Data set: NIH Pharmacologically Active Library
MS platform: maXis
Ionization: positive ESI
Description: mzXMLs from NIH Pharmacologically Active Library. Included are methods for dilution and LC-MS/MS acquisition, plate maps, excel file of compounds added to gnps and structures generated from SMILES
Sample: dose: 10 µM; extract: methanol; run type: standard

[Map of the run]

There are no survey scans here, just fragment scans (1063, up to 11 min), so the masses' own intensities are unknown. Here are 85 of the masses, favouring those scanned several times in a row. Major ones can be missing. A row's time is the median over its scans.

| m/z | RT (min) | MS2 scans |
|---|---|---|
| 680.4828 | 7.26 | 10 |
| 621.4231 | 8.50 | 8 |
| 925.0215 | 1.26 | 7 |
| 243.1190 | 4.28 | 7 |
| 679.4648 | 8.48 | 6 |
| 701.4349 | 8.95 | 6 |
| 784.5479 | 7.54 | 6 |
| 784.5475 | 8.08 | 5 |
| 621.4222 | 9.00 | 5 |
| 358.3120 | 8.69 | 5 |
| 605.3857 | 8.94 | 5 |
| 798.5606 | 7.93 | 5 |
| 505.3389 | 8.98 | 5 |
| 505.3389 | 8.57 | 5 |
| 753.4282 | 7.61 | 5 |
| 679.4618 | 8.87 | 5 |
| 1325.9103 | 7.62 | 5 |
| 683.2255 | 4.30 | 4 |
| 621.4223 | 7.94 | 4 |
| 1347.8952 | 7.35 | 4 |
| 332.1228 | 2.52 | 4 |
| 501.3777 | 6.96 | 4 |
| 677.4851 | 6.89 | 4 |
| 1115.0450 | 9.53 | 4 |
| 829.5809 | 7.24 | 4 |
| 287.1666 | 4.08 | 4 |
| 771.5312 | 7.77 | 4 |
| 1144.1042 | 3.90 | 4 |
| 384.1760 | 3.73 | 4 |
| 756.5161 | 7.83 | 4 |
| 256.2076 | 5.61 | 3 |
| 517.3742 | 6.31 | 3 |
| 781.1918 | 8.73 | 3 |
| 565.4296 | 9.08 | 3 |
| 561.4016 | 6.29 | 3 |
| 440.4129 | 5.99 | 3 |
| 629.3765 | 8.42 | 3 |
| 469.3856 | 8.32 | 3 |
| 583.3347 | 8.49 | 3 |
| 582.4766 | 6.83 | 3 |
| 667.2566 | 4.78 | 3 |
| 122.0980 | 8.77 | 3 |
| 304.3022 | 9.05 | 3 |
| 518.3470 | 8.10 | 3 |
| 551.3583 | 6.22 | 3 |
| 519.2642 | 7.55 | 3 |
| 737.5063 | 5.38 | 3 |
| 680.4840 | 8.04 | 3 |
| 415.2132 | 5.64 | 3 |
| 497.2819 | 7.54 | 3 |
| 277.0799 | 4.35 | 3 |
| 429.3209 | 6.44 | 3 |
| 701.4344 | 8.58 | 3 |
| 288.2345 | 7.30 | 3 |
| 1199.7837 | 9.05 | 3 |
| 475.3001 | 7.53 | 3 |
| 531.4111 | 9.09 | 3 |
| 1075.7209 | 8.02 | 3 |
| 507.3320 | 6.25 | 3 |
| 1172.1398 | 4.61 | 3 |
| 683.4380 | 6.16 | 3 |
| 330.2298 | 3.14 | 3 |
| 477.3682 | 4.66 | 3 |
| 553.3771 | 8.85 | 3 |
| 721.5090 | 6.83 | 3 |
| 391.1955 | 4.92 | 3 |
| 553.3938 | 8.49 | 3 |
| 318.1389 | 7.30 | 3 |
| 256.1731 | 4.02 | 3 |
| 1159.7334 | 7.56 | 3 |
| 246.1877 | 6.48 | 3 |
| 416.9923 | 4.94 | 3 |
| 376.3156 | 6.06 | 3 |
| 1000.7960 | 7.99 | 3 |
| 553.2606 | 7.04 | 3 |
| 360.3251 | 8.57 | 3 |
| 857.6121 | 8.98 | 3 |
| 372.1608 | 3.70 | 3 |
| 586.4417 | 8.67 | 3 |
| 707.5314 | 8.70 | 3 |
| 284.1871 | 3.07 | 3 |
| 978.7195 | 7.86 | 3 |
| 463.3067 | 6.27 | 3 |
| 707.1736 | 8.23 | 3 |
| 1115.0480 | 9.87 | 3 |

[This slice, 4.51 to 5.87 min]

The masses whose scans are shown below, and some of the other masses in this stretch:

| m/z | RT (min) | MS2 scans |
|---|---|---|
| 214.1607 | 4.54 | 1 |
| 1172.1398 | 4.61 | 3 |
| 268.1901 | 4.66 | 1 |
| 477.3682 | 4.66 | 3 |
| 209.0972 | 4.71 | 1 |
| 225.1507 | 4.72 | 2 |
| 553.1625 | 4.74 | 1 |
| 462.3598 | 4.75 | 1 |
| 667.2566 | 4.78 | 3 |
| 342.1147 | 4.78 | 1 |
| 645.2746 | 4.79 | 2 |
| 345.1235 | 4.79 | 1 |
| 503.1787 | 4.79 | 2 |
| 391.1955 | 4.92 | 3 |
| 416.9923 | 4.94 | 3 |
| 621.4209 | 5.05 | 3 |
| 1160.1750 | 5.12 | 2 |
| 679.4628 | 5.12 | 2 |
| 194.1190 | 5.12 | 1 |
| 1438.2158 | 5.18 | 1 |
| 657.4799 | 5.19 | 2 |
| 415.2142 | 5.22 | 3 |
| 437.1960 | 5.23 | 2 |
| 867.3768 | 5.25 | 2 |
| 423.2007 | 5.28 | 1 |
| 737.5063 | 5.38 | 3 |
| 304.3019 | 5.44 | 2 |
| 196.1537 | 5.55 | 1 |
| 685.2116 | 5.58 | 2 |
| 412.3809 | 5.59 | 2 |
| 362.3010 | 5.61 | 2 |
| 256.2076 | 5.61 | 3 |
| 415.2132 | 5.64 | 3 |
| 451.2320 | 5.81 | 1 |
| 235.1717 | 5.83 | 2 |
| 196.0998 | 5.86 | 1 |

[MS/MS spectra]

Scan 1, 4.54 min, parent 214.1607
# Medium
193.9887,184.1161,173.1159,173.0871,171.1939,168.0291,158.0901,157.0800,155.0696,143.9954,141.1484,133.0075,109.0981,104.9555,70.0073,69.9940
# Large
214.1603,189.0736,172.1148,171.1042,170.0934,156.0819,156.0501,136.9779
Best ion formula, uncertain: C15H20N+. This scan alone may not settle the call. Some main peaks are unassigned, so the spectrum may be mixed.

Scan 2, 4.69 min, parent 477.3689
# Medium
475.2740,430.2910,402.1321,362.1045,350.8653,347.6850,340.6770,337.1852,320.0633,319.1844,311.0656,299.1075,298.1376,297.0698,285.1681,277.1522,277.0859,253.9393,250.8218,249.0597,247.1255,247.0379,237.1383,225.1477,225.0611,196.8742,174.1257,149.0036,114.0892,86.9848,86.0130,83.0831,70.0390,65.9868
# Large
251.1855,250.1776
Best ion formula, uncertain: C28H49N2O4+. Some main peaks are unassigned, so the spectrum may be mixed.

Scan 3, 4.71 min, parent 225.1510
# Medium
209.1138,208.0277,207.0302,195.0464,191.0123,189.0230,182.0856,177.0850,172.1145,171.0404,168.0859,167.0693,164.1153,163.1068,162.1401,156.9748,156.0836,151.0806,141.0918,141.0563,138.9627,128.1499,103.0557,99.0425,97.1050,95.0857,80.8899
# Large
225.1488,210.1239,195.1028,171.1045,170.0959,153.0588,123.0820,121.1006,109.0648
Best ion formula, uncertain: C13H21O3+. This scan alone may not settle the call. Some main peaks are unassigned, so the spectrum may be mixed.

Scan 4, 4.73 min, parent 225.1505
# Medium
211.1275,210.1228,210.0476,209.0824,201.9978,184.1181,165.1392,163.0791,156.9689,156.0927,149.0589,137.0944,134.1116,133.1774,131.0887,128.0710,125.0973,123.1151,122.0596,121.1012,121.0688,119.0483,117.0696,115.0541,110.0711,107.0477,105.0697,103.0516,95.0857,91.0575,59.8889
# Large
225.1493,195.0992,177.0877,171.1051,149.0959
Best ion formula, uncertain: C13H21O3+. This scan alone may not settle the call.

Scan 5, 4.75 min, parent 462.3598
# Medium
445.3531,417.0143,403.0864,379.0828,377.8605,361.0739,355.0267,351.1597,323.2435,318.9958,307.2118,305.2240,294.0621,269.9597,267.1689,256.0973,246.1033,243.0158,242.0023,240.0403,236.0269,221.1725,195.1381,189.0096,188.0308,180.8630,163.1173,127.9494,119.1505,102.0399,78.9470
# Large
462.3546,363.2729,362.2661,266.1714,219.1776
Best ion formula, uncertain: C28H48NO4+. This scan alone may not settle the call. Some main peaks are unassigned, so the spectrum may be mixed.

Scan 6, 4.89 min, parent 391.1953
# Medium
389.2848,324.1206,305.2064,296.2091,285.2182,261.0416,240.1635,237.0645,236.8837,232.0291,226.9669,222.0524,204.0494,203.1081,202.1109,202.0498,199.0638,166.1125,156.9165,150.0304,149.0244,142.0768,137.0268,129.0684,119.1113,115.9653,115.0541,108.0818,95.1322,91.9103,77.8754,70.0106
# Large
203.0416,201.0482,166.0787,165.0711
Tentatively Meclizine, Cc1cccc(CN2CCN(C(c3ccccc3)c3ccc(Cl)cc3)CC2)c1 (C25H27ClN2, [M+H]+). Some main peaks are unassigned, so the spectrum may be mixed.

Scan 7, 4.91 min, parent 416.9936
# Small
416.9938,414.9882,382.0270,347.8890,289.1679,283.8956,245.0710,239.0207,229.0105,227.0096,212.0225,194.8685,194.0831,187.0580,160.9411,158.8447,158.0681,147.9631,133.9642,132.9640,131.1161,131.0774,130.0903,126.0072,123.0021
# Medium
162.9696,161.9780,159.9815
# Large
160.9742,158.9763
Likely inorganic or metal-containing ion. Estimated probability 0.80.

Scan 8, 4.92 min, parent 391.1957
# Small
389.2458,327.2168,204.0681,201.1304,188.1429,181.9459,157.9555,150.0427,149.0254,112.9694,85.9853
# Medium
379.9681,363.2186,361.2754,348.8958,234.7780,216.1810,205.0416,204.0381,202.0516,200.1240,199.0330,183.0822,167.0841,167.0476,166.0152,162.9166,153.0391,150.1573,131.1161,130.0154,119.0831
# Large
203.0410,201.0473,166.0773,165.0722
Tentatively Meclizine, Cc1cccc(CN2CCN(C(c3ccccc3)c3ccc(Cl)cc3)CC2)c1 (C25H27ClN2, [M+H]+). Estimated probability 0.58. Likely class: Benzene and substituted derivatives.
Assigned peaks: 167.0841 = C13H11+; 188.1429 = C13H18N+; 201.0473 = C13H10Cl+
Possible structures for C25H27ClN2 [M+H]+ (probability): Meclizine, Cc1cccc(CN2CCN(C(c3ccccc3)c3ccc(Cl)cc3)CC2)c1 (58%); something else (42%)

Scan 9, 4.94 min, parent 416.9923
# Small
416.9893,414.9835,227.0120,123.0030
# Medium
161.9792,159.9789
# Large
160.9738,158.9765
Likely inorganic or metal-containing ion. Estimated probability 0.80.

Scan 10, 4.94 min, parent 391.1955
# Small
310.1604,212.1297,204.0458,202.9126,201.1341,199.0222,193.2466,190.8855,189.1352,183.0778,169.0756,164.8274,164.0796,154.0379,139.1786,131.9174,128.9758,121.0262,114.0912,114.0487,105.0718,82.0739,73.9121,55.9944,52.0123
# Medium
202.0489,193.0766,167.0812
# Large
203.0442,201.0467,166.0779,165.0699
Likely Meclizine, Cc1cccc(CN2CCN(C(c3ccccc3)c3ccc(Cl)cc3)CC2)c1 (C25H27ClN2, [M+H]+). Estimated probability 0.85. Likely class: Benzene and substituted derivatives.
Assigned peaks: 165.0699 = C13H9+; 201.0467 = C13H10Cl+
Possible structures for C25H27ClN2 [M+H]+ (probability): Meclizine, Cc1cccc(CN2CCN(C(c3ccccc3)c3ccc(Cl)cc3)CC2)c1 (85%); Cc1ccccc1CN1CCN(C(c2ccccc2)c2ccc(Cl)cc2)CC1 (3%); something else (12%)

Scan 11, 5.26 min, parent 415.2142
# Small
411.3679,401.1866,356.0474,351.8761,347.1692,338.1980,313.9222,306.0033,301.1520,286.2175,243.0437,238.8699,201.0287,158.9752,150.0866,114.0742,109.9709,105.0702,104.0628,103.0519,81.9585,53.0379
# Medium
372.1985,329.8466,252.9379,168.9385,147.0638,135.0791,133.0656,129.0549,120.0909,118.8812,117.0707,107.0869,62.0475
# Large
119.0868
Best ion formula, uncertain: C24H31O6+. Estimated probability 0.83.
Assigned peaks: 53.0379 = C4H5+; 105.0702 = C8H9+; 107.0869 = C8H11+; 117.0707 = C9H9+; 119.0868 = C9H11+; 129.0549 = C6H9O3+; 133.0656 = C9H9O+; 135.0791 = C9H11O+; 147.0638 = C6H11O4+

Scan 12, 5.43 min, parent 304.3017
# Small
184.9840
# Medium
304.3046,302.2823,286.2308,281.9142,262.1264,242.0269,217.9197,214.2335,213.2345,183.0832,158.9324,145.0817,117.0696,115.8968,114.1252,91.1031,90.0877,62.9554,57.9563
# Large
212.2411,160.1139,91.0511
Best ion formula, uncertain: C21H38N+. Some main peaks are unassigned, so the spectrum may be mixed.

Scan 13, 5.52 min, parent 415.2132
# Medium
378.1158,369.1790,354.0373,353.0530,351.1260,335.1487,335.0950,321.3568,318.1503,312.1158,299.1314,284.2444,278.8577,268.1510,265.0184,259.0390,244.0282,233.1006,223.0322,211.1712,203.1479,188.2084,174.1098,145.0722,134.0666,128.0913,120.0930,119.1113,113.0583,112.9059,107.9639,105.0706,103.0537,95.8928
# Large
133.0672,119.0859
Best ion formula, uncertain: C22H32NaO6+. This scan alone may not settle the call. Some main peaks are unassigned, so the spectrum may be mixed.

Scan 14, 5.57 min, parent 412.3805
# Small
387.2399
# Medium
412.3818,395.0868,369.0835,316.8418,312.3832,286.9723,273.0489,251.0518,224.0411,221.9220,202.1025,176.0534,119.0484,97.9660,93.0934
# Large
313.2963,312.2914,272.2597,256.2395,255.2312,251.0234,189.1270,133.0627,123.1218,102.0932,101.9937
Best ion formula, uncertain: C25H50NO3+. This scan alone may not settle the call.

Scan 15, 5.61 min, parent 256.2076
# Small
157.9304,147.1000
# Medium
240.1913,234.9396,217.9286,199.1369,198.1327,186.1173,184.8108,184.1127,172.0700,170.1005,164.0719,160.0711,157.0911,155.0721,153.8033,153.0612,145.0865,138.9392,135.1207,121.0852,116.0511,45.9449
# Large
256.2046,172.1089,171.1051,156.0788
Best ion formula, uncertain: C18H26N+. Some main peaks are unassigned, so the spectrum may be mixed.

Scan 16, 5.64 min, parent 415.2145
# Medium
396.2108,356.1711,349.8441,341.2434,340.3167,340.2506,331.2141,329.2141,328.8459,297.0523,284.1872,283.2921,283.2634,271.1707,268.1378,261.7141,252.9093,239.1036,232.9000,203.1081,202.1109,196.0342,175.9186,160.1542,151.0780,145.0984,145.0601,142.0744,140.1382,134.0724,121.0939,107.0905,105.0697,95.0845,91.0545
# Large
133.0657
Best ion formula, uncertain: C24H31O6+. This scan alone may not settle the call. Some main peaks are unassigned, so the spectrum may be mixed.

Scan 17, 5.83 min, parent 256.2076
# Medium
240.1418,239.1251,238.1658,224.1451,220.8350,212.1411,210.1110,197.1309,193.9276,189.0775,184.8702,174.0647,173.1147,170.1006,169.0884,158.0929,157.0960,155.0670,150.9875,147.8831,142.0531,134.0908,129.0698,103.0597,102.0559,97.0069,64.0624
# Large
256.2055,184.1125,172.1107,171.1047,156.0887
Best ion formula, uncertain: C18H26N+. This scan alone may not settle the call. Some main peaks are unassigned, so the spectrum may be mixed.

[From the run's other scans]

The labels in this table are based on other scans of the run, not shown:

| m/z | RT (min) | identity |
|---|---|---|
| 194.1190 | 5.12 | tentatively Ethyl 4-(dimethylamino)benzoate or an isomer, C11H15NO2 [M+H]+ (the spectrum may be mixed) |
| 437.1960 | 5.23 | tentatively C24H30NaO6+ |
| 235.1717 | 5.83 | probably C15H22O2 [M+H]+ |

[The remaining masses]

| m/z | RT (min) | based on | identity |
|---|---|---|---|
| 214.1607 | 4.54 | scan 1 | tentatively C15H20N+ (the spectrum may be mixed) |
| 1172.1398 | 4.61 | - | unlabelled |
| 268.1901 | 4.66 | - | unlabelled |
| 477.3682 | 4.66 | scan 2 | tentatively C28H49N2O4+ (the spectrum may be mixed) |
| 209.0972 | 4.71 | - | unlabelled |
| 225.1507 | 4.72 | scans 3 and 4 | tentatively C13H21O3+ (the spectrum may be mixed) |
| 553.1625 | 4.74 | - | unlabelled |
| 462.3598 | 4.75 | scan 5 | tentatively C28H48NO4+ (the spectrum may be mixed) |
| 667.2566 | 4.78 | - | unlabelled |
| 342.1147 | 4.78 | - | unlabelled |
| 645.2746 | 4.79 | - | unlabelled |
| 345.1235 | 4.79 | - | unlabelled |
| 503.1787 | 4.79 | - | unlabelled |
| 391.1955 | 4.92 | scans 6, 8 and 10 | likely Meclizine, C25H27ClN2 [M+H]+ |
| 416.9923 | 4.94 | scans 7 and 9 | probably an inorganic or metal-containing ion |
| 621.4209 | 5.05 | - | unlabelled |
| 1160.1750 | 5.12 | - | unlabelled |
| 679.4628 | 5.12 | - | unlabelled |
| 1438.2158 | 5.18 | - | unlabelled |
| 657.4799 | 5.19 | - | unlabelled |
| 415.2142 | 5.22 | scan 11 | tentatively C24H31O6+ |
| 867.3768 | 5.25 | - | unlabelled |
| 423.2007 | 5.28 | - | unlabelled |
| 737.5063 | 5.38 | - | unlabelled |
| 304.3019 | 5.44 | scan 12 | tentatively C21H38N+ (the spectrum may be mixed) |
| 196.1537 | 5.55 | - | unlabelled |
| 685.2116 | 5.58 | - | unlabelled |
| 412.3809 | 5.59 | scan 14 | tentatively C25H50NO3+ |
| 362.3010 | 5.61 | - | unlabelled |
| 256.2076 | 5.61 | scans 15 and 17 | tentatively C18H26N+ (the spectrum may be mixed) |
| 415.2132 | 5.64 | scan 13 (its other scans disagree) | tentatively C22H32NaO6+ (the spectrum may be mixed) |
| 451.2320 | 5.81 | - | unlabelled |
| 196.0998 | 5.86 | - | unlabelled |